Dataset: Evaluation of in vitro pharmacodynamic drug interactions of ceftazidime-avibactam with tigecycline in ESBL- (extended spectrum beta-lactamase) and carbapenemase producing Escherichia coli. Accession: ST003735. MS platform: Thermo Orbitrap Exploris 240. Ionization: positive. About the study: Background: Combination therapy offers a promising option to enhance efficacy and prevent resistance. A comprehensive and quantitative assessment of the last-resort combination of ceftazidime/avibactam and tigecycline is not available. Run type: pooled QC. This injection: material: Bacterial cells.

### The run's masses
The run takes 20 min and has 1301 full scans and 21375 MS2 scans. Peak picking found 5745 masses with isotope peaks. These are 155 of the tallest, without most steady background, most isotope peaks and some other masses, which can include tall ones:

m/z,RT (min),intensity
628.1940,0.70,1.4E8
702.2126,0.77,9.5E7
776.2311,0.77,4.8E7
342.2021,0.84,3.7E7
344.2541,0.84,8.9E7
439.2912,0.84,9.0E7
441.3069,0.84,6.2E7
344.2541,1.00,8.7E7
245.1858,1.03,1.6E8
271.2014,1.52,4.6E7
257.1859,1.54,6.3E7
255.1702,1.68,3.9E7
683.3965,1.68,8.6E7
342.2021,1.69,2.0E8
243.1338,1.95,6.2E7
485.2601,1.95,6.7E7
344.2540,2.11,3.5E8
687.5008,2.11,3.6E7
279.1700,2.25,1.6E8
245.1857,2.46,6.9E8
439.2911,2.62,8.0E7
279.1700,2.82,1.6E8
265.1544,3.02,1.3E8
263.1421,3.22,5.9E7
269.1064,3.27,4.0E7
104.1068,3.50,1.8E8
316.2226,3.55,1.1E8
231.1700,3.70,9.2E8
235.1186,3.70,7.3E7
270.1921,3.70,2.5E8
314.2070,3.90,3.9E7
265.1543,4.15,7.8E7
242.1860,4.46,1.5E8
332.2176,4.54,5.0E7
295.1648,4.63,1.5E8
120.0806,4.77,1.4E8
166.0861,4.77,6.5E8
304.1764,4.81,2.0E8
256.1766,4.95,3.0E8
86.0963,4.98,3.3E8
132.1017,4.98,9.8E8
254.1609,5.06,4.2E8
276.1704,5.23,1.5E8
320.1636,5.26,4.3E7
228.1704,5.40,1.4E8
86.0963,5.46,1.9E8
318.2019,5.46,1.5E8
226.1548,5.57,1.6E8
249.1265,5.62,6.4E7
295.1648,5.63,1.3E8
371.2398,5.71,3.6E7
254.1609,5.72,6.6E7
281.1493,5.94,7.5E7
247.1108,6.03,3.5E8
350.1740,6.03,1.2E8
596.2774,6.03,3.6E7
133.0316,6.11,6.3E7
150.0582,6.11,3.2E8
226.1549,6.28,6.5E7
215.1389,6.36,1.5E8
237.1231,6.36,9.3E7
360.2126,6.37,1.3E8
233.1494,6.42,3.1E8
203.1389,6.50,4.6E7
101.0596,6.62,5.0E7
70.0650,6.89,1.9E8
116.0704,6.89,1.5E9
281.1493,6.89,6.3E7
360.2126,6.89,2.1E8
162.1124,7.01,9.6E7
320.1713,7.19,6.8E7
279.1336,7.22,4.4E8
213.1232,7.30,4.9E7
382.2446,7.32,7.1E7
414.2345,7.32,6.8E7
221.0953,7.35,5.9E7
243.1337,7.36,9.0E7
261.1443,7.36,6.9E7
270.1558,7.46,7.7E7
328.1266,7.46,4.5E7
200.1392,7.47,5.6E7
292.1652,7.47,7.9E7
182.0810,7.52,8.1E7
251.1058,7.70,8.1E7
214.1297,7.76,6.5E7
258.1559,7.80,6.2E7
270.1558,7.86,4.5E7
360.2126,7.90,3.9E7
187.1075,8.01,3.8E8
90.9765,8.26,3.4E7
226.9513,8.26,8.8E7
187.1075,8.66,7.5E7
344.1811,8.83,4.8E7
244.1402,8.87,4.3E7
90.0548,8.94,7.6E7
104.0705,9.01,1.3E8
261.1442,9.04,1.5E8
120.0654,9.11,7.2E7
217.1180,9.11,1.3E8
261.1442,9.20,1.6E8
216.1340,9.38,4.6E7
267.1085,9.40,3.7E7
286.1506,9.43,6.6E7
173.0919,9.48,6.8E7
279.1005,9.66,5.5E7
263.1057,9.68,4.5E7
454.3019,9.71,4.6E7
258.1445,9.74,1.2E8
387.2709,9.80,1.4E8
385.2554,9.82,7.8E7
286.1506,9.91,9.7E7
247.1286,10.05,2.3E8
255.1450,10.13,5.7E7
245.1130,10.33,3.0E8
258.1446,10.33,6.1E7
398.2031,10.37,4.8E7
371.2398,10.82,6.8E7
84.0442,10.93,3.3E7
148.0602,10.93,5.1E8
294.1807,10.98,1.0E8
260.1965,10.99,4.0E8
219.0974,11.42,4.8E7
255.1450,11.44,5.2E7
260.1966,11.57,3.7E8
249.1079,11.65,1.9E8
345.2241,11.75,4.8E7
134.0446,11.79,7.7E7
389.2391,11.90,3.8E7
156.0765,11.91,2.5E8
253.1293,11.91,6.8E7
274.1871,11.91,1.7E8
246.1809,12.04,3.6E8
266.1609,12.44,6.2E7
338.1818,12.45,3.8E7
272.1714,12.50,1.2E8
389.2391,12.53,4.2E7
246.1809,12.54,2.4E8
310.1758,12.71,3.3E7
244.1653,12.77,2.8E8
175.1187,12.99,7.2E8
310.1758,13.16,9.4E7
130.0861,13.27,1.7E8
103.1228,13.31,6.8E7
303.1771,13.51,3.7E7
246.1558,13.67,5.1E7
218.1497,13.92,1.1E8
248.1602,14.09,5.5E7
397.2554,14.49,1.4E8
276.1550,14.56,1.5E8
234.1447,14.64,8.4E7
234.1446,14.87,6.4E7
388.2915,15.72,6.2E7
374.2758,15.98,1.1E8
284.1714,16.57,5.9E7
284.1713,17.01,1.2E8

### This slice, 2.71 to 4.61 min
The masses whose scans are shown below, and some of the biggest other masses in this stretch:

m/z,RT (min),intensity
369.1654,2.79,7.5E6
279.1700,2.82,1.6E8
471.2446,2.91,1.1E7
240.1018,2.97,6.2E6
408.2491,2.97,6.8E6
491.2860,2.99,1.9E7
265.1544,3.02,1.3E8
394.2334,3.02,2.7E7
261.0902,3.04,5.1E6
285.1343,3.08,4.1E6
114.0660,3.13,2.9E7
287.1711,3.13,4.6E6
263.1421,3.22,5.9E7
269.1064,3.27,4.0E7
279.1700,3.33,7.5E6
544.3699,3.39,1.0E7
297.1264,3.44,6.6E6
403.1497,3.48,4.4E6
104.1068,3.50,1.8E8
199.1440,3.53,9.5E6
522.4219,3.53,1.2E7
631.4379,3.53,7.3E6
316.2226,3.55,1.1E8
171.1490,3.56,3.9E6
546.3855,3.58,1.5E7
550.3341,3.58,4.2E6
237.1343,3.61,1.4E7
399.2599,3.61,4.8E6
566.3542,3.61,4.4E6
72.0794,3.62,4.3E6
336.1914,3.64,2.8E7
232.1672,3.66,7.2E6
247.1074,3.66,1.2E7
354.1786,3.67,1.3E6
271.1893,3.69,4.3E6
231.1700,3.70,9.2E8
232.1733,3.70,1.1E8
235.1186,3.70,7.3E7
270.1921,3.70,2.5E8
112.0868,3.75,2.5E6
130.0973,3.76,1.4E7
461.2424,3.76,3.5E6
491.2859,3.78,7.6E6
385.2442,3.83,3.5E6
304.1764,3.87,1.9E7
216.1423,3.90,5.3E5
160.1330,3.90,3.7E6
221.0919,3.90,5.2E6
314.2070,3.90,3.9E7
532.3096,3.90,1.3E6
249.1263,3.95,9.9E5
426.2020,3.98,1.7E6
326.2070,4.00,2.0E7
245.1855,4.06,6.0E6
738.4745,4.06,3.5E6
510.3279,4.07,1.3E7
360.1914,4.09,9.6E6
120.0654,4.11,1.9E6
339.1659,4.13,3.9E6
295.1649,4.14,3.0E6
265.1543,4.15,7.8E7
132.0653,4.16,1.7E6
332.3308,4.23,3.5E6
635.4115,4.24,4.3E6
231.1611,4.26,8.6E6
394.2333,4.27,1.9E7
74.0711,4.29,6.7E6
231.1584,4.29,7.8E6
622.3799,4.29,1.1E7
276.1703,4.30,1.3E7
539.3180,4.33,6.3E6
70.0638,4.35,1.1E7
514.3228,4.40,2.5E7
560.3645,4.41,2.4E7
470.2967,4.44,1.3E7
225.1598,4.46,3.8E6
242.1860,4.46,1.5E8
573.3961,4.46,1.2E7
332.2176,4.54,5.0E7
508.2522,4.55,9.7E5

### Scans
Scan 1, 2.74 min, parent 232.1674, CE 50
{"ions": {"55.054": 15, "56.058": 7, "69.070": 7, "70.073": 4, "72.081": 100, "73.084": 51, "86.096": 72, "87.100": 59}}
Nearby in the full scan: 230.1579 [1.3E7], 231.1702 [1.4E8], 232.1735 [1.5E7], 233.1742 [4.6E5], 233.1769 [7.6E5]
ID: Fragments with one fitting formula: 86.096 C5H12N+, 72.081 C4H10N+, 69.070 C5H9+, 55.054 C4H7+. Possible markers: 86.096 (leucine or isoleucine immonium). No confident formula. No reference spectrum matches. The spectrum may be mixed.

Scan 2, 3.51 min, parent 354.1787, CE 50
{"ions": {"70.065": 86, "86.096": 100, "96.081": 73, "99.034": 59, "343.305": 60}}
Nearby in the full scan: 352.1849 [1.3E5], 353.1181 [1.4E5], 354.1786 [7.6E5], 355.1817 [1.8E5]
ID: C15H29KN3O4+; most likely C15H29N3O4 as [M+K]+. No structure assigned. Another ion of the same compound would help confirm this. Estimated probability 0.92.
Annotated peaks:
m/z 70.065 C4H8N+
m/z 86.096 C5H12N+
m/z 96.081 C6H10N+

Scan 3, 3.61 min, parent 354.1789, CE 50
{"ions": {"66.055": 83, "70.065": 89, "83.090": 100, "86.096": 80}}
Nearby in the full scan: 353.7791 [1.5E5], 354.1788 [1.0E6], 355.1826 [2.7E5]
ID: Composition C15H29KN3O4+; not identified further. Another ion of the same compound would help confirm this.

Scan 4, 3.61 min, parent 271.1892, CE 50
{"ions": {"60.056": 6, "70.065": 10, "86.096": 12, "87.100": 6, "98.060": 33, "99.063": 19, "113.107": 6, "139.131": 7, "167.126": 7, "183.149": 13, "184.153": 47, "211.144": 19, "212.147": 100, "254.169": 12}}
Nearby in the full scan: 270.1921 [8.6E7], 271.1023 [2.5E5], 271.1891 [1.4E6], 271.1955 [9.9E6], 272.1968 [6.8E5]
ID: Fragments with one fitting formula: 113.107 C6H13N2+, 86.096 C5H12N+, 70.065 C4H8N+. No confident formula. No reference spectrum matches. The spectrum may be mixed.

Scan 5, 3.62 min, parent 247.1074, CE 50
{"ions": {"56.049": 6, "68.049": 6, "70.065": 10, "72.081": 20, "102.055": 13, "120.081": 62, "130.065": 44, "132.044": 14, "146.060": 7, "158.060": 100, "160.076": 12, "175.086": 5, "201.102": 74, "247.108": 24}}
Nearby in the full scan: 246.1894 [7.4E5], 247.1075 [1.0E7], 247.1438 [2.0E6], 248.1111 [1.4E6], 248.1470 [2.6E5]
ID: C13H15N2O3+; most likely C13H14N2O3 as [M+H]+. No structure assigned. Estimated probability 0.73.
Ranked candidates for C13H14N2O3 [M+H]+:
CC1NC(C(=O)O)CC12C(=O)Nc1ccccc12 (in silico) (0.15)
none of these (0.85)
Annotated peaks:
m/z 56.049 C3H6N+
m/z 68.049 C4H6N+
m/z 70.065 C4H8N+
m/z 72.081 C4H10N+
m/z 102.055 C4H8NO2+
m/z 120.081 C8H10N+
m/z 130.065 C9H8N+
m/z 132.044 C8H6NO+
m/z 146.060 C9H8NO+
m/z 158.060 C10H8NO+ (loss of C3H7NO2)
m/z 160.076 C10H10NO+ (loss of C3H5NO2)
m/z 175.086 C10H11N2O+ (loss of C3H4O2)
m/z 201.102 C12H13N2O+ (loss of CH2O2)
m/z 247.108 precursor

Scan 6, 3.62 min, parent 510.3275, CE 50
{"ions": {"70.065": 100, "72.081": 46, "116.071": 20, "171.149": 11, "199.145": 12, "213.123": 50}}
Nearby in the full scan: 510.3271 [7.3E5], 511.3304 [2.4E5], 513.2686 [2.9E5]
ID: [M+H]+ of C25H43N5O6; a weak lead is CC(C)C(N)C(=O)NC(C(=O)NC(C(=O)N1CCCC1C(=O)N1CCCC1C(=O)O)C(C)C)C(C)C or something close to it. Estimated probability 0.53. Class: Polypeptides.
Ranked candidates for C25H43N5O6 [M+H]+:
CC(C)C(N)C(=O)NC(C(=O)NC(C(=O)N1CCCC1C(=O)N1CCCC1C(=O)O)C(C)C)C(C)C (0.47)
none of these (0.53)
Annotated peaks:
m/z 70.065 C4H8N+
m/z 72.081 C4H10N+
m/z 116.071 C5H10NO2+
m/z 171.149 C9H19N2O+
m/z 199.145 C10H19N2O2+
m/z 213.123 C10H17N2O3+

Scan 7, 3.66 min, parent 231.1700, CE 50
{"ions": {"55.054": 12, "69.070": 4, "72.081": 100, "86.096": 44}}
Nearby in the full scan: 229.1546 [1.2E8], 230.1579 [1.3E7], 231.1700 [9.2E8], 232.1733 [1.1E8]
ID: C11H23N2O3+; most likely C11H22N2O3 as [M+H]+. No structure assigned. Estimated probability 1.00. Class: Carboxylic acids and derivatives.
Ranked candidates for C11H22N2O3 [M+H]+:
Valylleucine, CC(C)CC(NC(=O)C(N)C(C)C)C(=O)O (0.08)
ValylIsoleucine, CCC(C)C(NC(=O)C(N)C(C)C)C(=O)O (0.05)
none of these (0.87)
Annotated peaks:
m/z 55.054 C4H7+
m/z 69.070 C5H9+
m/z 72.081 C4H10N+
m/z 86.096 C5H12N+

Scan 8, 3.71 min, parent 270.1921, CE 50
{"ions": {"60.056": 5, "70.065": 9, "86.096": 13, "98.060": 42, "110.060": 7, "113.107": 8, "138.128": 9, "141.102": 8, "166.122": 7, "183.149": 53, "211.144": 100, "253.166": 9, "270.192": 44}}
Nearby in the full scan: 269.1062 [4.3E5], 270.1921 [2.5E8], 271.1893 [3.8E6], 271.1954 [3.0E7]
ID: Composition C12H24N5O2+; not identified further. Estimated probability 1.00. Class: Carboxylic acids and derivatives.
Annotated peaks:
m/z 70.065 C4H8N+
m/z 86.096 C5H12N+
m/z 98.060 C5H8NO+
m/z 110.060 C6H8NO+
m/z 113.107 C6H13N2+
m/z 138.128 C9H16N+
m/z 141.102 C7H13N2O+
m/z 166.122 C10H16NO+
m/z 183.149 C10H19N2O+ (loss of C2H5N3O)
m/z 211.144 C11H19N2O2+ (loss of CH5N3)
m/z 253.166 C12H21N4O2+ (loss of NH3)
m/z 270.192 precursor

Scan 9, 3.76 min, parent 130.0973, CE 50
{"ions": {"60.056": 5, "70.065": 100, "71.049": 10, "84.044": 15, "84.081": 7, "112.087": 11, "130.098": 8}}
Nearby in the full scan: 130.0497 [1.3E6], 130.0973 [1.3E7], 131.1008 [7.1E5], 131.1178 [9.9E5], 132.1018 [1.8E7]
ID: C5H12N3O+; most likely C5H11N3O as [M+H]+. No structure assigned. Estimated probability 0.87.
Ranked candidates for C5H11N3O [M+H]+:
4-guanidinobutanal, N=C(N)NCCCC=O (0.30)
2-hydroxypyrrolidine-1-carboximidamide, N=C(N)N1CCCC1O (0.15)
none of these (0.55)
Annotated peaks:
m/z 70.065 C4H8N+ (loss of CH4N2O)
m/z 71.049 C4H7O+ (loss of CH5N3)
m/z 84.044 C4H6NO+ (loss of CH6N2)
m/z 112.087 C5H10N3+ (loss of H2O)
m/z 130.098 precursor

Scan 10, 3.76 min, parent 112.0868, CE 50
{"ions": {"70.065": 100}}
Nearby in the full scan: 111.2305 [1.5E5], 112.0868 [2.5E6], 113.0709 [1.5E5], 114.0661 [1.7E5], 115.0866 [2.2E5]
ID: Comes out with scan 9, and the two masses fit one molecule, C5H11N3O, as [M+H]+ there and [M+H-H2O]+ here. That would make the ion C5H10N3+.
Annotated peaks:
m/z 70.065 C4H8N+ (loss of CH2N2)

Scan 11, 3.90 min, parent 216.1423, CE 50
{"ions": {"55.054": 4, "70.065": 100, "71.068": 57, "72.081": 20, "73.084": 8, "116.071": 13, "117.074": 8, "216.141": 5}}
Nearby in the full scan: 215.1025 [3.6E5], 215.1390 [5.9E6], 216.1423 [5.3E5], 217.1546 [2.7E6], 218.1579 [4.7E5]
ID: [M+H]+ of C10H18N2O3; probably H-Pro-Val-OH, CC(C)C(NC(=O)C1CCCN1)C(=O)O or a near isomer. Estimated probability 0.73. Class: Carboxylic acids and derivatives. What was isolated is the M+1 isotope of that ion.

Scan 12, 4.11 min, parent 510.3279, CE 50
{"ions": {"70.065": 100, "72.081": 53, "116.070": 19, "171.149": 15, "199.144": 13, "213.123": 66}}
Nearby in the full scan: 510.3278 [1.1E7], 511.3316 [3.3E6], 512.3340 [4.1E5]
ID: [M+H]+ of C25H43N5O6; a weak lead is CC(C)C(N)C(=O)NC(C(=O)NC(C(=O)N1CCCC1C(=O)N1CCCC1C(=O)O)C(C)C)C(C)C or something close to it. Estimated probability 0.53. Class: Polypeptides.
Ranked candidates for C25H43N5O6 [M+H]+:
CC(C)C(N)C(=O)NC(C(=O)NC(C(=O)N1CCCC1C(=O)N1CCCC1C(=O)O)C(C)C)C(C)C (0.47)
none of these (0.53)
Annotated peaks:
m/z 70.065 C4H8N+
m/z 72.081 C4H10N+
m/z 116.070 C5H10NO2+
m/z 171.149 C9H19N2O+
m/z 199.144 C10H19N2O2+
m/z 213.123 C10H17N2O3+

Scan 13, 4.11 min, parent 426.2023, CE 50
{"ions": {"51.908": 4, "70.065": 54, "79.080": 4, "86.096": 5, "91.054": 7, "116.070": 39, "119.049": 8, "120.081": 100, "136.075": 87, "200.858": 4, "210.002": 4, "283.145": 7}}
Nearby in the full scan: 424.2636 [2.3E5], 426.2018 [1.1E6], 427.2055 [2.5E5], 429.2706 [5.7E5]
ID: [M+H]+ of C23H27N3O5; probably Phe-Tyr-Pro, NC(Cc1ccccc1)C(=O)NC(Cc1ccc(O)cc1)C(=O)N1CCCC1C(=O)O or a near isomer. Estimated probability 0.74. Class: Carboxylic acids and derivatives.
Annotated peaks:
m/z 70.065 C4H8N+
m/z 86.096 C5H12N+
m/z 91.054 C7H7+
m/z 116.070 C5H10NO2+
m/z 119.049 C8H7O+
m/z 120.081 C8H10N+
m/z 136.075 C8H10NO+

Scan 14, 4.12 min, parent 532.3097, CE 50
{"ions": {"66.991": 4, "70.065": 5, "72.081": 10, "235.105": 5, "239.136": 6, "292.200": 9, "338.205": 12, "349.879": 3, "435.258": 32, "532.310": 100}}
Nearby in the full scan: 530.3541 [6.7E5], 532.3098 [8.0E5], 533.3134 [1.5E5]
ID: C25H43N5NaO6+; most likely C25H43N5O6 as [M+Na]+. No structure assigned. Estimated probability 0.89. Class: Polypeptides.
Ranked candidates for C25H43N5O6 [M+Na]+:
CC(C)C(N)C(=O)NC(C(=O)NC(C(=O)N1CCCC1C(=O)N1CCCC1C(=O)O)C(C)C)C(C)C (0.45)
CC(C)CC(N)C(=O)NC(C)C(=O)NC(CC(C)C)C(=O)N1CCCC1C(=O)N1CCCC1C(=O)O (0.04)
none of these (0.51)
Annotated peaks:
m/z 70.065 C4H8N+
m/z 72.081 C4H10N+
m/z 235.105 C10H16N2NaO3+
m/z 292.200 C14H27N3NaO2+
m/z 338.205 C15H29N3NaO4+
m/z 435.258 C20H36N4NaO5+ (loss of C5H7NO)
m/z 532.310 precursor

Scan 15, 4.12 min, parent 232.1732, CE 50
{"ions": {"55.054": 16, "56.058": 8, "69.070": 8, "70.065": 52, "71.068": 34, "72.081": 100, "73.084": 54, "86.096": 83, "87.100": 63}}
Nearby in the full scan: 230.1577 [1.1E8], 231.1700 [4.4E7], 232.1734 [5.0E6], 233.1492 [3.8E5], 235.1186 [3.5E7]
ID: [M+H]+ of C11H22N2O3; a weak lead is ValylIsoleucine, CCC(C)C(NC(=O)C(N)C(C)C)C(=O)O or something close to it. Estimated probability 0.51. Class: Carboxylic acids and derivatives. What was isolated is the M+1 isotope of that ion.

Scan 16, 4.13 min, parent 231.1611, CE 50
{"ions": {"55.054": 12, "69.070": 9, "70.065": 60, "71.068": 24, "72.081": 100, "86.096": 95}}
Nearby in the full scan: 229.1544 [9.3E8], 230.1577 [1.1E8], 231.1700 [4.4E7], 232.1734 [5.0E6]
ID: Best ion formula, uncertain: C13H19N4+. Estimated probability 0.76. The spectrum may be mixed.
Annotated peaks:
m/z 55.054 C4H7+
m/z 69.070 C5H9+
m/z 70.065 C4H8N+
m/z 72.081 C4H10N+
m/z 86.096 C5H12N+

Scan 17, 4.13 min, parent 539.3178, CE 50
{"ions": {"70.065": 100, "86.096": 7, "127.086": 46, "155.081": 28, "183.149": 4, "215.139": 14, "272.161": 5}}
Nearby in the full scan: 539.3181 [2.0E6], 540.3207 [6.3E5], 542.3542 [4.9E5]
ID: [M+H]+ of C25H42N6O7; a weak lead is CCC(C)C(NC(=O)C1CCCN1C(=O)CN)C(=O)NCC(=O)N1CCCC1C(=O)NC(C(=O)O)C(C)C or something close to it. Estimated probability 0.52. Class: Polypeptides.
Ranked candidates for C25H42N6O7 [M+H]+:
CCC(C)C(NC(=O)C1CCCN1C(=O)CN)C(=O)NCC(=O)N1CCCC1C(=O)NC(C(=O)O)C(C)C (0.24)
CC(C)CC(NC(=O)C1CCCN1C(=O)CN)C(=O)NCC(=O)N1CCCC1C(=O)NC(C(=O)O)C(C)C (in silico) (0.05)
none of these (0.71)
Annotated peaks:
m/z 70.065 C4H8N+
m/z 86.096 C5H12N+
m/z 127.086 C6H11N2O+
m/z 155.081 C7H11N2O2+
m/z 183.149 C10H19N2O+
m/z 215.139 C10H19N2O3+
m/z 272.161 C12H22N3O4+

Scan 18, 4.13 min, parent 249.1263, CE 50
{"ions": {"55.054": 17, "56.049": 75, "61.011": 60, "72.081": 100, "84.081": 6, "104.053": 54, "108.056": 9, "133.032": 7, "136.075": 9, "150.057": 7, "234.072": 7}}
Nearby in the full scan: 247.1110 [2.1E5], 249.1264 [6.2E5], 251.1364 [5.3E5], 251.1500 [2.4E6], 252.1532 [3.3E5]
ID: [M+H]+ of C10H20N2O3S; a weak lead is met-val, CSCCC(N)C(=O)NC(C(=O)O)C(C)C or something close to it. Estimated probability 0.61. Class: Carboxylic acids and derivatives.
Annotated peaks:
m/z 55.054 C4H7+
m/z 56.049 C3H6N+
m/z 61.011 C2H5S+
m/z 72.081 C4H10N+
m/z 84.081 C5H10N+
m/z 104.053 C4H10NS+
m/z 133.032 C5H9O2S+
m/z 136.075 C8H10NO+

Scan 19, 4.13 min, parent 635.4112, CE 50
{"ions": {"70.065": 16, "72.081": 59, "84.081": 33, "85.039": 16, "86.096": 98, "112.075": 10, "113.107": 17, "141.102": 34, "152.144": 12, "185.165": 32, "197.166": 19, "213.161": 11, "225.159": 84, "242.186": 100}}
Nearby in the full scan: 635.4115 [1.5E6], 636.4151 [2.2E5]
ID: Best ion formula, uncertain: C32H55N6O7+. Estimated probability 0.56.
Annotated peaks:
m/z 70.065 C4H8N+
m/z 72.081 C4H10N+
m/z 84.081 C5H10N+
m/z 85.039 C3H5N2O+
m/z 86.096 C5H12N+
m/z 112.075 C6H10NO+
m/z 113.107 C6H13N2+
m/z 141.102 C7H13N2O+
m/z 152.144 C10H18N+
m/z 185.165 C10H21N2O+
m/z 225.159 C12H21N2O2+
m/z 242.186 C12H24N3O2+

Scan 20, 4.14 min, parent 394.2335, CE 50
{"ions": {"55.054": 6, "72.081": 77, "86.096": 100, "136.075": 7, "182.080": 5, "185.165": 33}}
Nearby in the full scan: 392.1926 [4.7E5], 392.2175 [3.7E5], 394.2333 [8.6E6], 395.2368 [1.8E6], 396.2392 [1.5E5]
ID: [M+H]+ of C20H31N3O5; a weak lead is Leu-Val-Tyr, CC(C)CC(N)C(=O)NC(C(=O)NC(Cc1ccc(O)cc1)C(=O)O)C(C)C or something close to it. Estimated probability 0.53. Class: Polypeptides.
Ranked candidates for C20H31N3O5 [M+H]+:
Leu-Val-Tyr, CC(C)CC(N)C(=O)NC(C(=O)NC(Cc1ccc(O)cc1)C(=O)O)C(C)C (0.41)
Ile-Val-Tyr, CCC(C)C(N)C(=O)NC(C(=O)NC(Cc1ccc(O)cc1)C(=O)O)C(C)C (0.12)
none of these (0.47)
Annotated peaks:
m/z 55.054 C4H7+
m/z 72.081 C4H10N+
m/z 86.096 C5H12N+
m/z 136.075 C8H10NO+
m/z 182.080 C9H12NO3+
m/z 185.165 C10H21N2O+

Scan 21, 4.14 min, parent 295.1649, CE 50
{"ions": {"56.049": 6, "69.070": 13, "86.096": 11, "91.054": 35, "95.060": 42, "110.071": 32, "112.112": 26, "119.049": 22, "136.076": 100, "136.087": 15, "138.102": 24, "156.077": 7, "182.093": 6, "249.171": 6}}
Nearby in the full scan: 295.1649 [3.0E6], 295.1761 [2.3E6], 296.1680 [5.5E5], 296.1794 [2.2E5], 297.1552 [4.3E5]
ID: [M+H]+ of C15H22N2O4; a weak lead is H-Tyr-Ile-OH, CCC(C)C(NC(=O)C(N)Cc1ccc(O)cc1)C(=O)O or something close to it. Estimated probability 0.61. Class: Carboxylic acids and derivatives.
Ranked candidates for C15H22N2O4 [M+H]+:
H-Tyr-Ile-OH, CCC(C)C(NC(=O)C(N)Cc1ccc(O)cc1)C(=O)O (0.25)
H-Tyr-Leu-OH, CC(C)CC(NC(=O)C(N)Cc1ccc(O)cc1)C(=O)O (0.07)
none of these (0.68)
Annotated peaks:
m/z 56.049 C3H6N+
m/z 69.070 C5H9+
m/z 86.096 C5H12N+
m/z 91.054 C7H7+
m/z 95.060 C5H7N2+
m/z 112.112 C7H14N+
m/z 119.049 C8H7O+
m/z 136.076 C8H10NO+

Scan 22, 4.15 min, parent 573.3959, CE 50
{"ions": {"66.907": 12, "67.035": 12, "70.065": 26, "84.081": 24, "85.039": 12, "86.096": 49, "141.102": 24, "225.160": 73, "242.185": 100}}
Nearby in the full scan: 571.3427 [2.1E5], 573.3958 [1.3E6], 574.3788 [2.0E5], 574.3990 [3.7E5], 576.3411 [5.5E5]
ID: Fragments with one fitting formula: 141.102 C7H13N2O+, 86.096 C5H12N+, 85.039 C3H5N2O+, 84.081 C5H10N+, 70.065 C4H8N+. Possible markers: 86.096 (leucine or isoleucine immonium), 84.081 (lysine or pipecolate immonium), 70.065 (proline immonium). Tentative formulas, best first: C27H53N6O7+ 0.15. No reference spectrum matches.

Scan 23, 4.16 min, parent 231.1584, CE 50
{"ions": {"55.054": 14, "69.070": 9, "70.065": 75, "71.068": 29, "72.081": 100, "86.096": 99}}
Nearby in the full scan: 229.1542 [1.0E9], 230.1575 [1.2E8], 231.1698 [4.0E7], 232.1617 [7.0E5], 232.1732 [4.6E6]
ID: Fragments with one fitting formula: 86.096 C5H12N+, 72.081 C4H10N+, 70.065 C4H8N+, 69.070 C5H9+, 55.054 C4H7+. Possible markers: 86.096 (leucine or isoleucine immonium), 70.065 (proline immonium). No confident formula. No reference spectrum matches. The spectrum may be mixed.

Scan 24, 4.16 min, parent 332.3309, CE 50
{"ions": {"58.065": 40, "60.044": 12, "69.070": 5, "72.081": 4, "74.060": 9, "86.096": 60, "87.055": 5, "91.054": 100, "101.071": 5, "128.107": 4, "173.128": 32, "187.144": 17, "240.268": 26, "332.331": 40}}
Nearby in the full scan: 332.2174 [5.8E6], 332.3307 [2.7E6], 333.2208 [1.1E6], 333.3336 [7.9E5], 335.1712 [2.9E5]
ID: [M]+ of C23H42N; probably Benzyl-dimethyl-tetradecylammonium, CCCCCCCCCCCCCC[N+](C)(C)Cc1ccccc1 or a near isomer. Estimated probability 0.79. Class: Benzene and substituted derivatives. The spectrum may be mixed.
Annotated peaks:
m/z 58.065 C3H8N+
m/z 69.070 C5H9+
m/z 72.081 C4H10N+
m/z 86.096 C5H12N+
m/z 91.054 C7H7+
m/z 240.268 C16H34N+ (loss of C7H8)
m/z 332.331 precursor

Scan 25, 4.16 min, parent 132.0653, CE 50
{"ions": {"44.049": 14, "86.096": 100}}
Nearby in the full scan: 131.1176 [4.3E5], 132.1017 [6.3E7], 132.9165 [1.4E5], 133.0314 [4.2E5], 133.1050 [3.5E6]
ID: Composition C5H10NO3+; not identified further. Much of the strong signal is not assigned to this ion. The spectrum may be mixed.

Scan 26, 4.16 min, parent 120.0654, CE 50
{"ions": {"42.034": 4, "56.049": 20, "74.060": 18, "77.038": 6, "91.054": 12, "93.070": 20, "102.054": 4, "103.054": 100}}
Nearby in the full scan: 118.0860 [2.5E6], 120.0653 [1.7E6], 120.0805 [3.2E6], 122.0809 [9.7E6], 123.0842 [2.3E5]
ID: Composition C4H10NO3+; not identified further. The spectrum may be mixed.

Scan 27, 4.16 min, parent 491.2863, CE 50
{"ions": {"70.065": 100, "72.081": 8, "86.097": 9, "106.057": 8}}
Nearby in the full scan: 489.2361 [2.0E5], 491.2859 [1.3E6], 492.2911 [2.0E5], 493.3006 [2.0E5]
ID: Composition C25H39N4O6+; not identified further. This scan alone may not settle the call. Estimated probability 0.98.
Annotated peaks:
m/z 70.065 C4H8N+
m/z 72.081 C4H10N+
m/z 86.097 C5H12N+

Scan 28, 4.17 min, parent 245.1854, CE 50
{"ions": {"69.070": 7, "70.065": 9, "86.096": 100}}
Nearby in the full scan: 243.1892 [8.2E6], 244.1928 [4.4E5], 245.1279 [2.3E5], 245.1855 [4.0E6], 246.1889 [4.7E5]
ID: [M+H]+ of C12H24N2O3; a weak lead is H-Leu-Ile-OH, CCC(C)C(NC(=O)C(N)CC(C)C)C(=O)O or something close to it. Estimated probability 0.58. Class: Carboxylic acids and derivatives.
Annotated peaks:
m/z 69.070 C5H9+
m/z 70.065 C4H8N+
m/z 86.096 C5H12N+

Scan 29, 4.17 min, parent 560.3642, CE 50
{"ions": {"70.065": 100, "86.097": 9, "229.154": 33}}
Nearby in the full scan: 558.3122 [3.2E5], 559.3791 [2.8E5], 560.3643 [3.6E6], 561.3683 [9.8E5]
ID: Fragments with one fitting formula: 86.097 C5H12N+, 70.065 C4H8N+. Possible markers: 70.065 (proline immonium). No confident formula. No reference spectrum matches.

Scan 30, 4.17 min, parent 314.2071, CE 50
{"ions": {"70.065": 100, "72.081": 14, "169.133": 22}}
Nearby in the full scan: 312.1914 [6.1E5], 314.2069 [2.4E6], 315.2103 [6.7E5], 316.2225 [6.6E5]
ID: [M+H]+ of C15H27N3O4; a weak lead is Pro-Val-Val, CC(C)C(NC(=O)C(NC(=O)C1CCCN1)C(C)C)C(=O)O or something close to it. Estimated probability 0.67.
Annotated peaks:
m/z 70.065 C4H8N+
m/z 72.081 C4H10N+
m/z 169.133 C9H17N2O+

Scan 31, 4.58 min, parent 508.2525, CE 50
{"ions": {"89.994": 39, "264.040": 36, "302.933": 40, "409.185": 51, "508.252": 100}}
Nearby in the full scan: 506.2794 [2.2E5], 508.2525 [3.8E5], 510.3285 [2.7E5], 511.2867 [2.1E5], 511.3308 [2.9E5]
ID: C22H39KN5O6+; most likely C22H39N5O6 as [M+K]+. No structure assigned. Estimated probability 0.92. Class: Polypeptides. Another ion of the same compound would help confirm this.
Annotated peaks:
m/z 409.185 C17H30KN4O5+ (loss of C5H9NO)
m/z 508.252 precursor

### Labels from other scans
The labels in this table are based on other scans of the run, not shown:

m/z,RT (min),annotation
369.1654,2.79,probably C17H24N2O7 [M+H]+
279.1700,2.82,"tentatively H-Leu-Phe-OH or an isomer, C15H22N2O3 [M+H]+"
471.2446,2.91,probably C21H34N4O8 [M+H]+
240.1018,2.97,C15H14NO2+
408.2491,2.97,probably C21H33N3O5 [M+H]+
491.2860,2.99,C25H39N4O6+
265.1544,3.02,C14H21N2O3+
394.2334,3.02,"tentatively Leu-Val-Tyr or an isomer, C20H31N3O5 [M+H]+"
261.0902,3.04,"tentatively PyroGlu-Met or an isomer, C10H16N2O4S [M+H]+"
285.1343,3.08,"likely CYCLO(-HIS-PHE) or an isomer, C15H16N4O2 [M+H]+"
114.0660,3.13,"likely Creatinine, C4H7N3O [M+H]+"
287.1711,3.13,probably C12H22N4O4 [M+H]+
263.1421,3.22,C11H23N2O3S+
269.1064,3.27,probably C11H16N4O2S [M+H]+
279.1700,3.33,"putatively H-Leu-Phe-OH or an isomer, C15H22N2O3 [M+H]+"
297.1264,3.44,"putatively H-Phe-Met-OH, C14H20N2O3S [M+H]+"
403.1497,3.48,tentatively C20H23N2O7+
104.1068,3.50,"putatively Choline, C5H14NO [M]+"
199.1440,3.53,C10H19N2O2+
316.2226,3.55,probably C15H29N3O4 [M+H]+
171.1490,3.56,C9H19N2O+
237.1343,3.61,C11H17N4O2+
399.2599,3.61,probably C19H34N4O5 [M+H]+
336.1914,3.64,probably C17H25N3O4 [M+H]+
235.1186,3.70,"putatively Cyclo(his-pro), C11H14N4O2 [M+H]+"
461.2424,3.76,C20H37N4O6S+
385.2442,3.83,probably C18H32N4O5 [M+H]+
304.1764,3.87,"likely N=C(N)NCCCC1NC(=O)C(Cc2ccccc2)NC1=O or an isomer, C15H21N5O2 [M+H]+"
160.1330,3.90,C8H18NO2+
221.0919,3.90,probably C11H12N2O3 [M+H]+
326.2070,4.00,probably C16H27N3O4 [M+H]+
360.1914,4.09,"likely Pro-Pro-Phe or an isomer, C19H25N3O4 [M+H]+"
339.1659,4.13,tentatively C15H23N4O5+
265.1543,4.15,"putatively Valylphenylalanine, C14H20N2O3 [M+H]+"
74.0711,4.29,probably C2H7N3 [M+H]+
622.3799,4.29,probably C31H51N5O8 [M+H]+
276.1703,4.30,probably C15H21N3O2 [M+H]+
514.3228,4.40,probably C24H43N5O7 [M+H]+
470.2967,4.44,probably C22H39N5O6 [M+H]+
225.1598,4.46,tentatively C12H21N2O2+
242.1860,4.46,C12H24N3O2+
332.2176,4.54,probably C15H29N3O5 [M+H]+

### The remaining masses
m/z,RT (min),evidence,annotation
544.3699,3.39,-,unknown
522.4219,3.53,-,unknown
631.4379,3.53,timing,probably [2M+H]+ of the molecule that gives 316.2226 (C15H29N3O4)
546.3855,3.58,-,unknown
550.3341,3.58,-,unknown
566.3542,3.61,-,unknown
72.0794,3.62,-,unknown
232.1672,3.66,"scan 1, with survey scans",probably an isotope peak of 231.1700
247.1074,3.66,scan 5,probably C13H14N2O3 [M+H]+
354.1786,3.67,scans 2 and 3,probably C15H29N3O4 [M+K]+
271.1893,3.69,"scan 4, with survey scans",probably an isotope peak of 270.1921
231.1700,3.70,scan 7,probably C11H22N2O3 [M+H]+
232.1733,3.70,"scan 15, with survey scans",probably an isotope peak of 231.1700
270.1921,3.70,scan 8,C12H24N5O2+
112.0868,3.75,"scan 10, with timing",probably [M+H-H2O]+ of the molecule that gives 130.0973 (C5H11N3O)
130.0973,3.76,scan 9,probably C5H11N3O [M+H]+
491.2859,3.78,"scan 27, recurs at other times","probably C25H39N4O6+ (perhaps background, or a peak's tail)"
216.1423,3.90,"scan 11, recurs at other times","perhaps an isotope peak of C10H19N2O3+ (perhaps background, or a peak's tail)"
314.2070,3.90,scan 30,"tentatively Pro-Val-Val or an isomer, C15H27N3O4 [M+H]+"
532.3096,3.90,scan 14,probably C25H43N5O6 [M+Na]+
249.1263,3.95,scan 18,"tentatively met-val or an isomer, C10H20N2O3S [M+H]+"
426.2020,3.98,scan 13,"likely Phe-Tyr-Pro or an isomer, C23H27N3O5 [M+H]+"
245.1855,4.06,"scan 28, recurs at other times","tentatively H-Leu-Ile-OH or an isomer, C12H24N2O3 [M+H]+ (perhaps background, or a peak's tail)"
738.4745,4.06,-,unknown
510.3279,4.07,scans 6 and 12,"tentatively CC(C)C(N)C(=O)NC(C(=O)NC(C(=O)N1CCCC1C(=O)N1CCCC1C(=O)O)C(C)C)C(C)C or an isomer, C25H43N5O6 [M+H]+"
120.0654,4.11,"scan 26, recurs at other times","probably C4H10NO3+ (the spectrum may be mixed) (perhaps background, or a peak's tail)"
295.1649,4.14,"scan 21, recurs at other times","tentatively H-Tyr-Ile-OH or an isomer, C15H22N2O4 [M+H]+ (perhaps background, or a peak's tail)"
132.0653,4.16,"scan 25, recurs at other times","probably C5H10NO3+ (the spectrum may be mixed) (perhaps background, or a peak's tail)"
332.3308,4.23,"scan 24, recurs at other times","likely Benzyl-dimethyl-tetradecylammonium or an isomer, C23H42N [M]+ (the spectrum may be mixed), usually a lab contaminant (perhaps background, or a peak's tail)"
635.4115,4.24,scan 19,tentatively C32H55N6O7+
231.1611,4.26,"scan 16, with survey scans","probably an isotope peak of 229.1543, and not the ion that its scan alone suggests"
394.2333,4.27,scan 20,"tentatively Leu-Val-Tyr or an isomer, C20H31N3O5 [M+H]+"
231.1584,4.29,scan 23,unknown
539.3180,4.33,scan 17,"tentatively CCC(C)C(NC(=O)C1CCCN1C(=O)CN)C(=O)NCC(=O)N1CCCC1C(=O)NC(C(=O)O)C(C)C or an isomer, C25H42N6O7 [M+H]+"
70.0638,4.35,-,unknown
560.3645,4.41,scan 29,unknown
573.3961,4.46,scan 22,unknown
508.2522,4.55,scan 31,probably C22H39N5O6 [M+K]+

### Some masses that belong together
- At 3.55 min, 2 masses probably come from one molecule, C15H29N3O4: 316.2226 [M+H]+ and 631.4379 [2M+H]+.
- At 3.76 min, 2 masses probably come from one molecule, C5H11N3O: 130.0973 [M+H]+ and 112.0868 [M+H-H2O]+.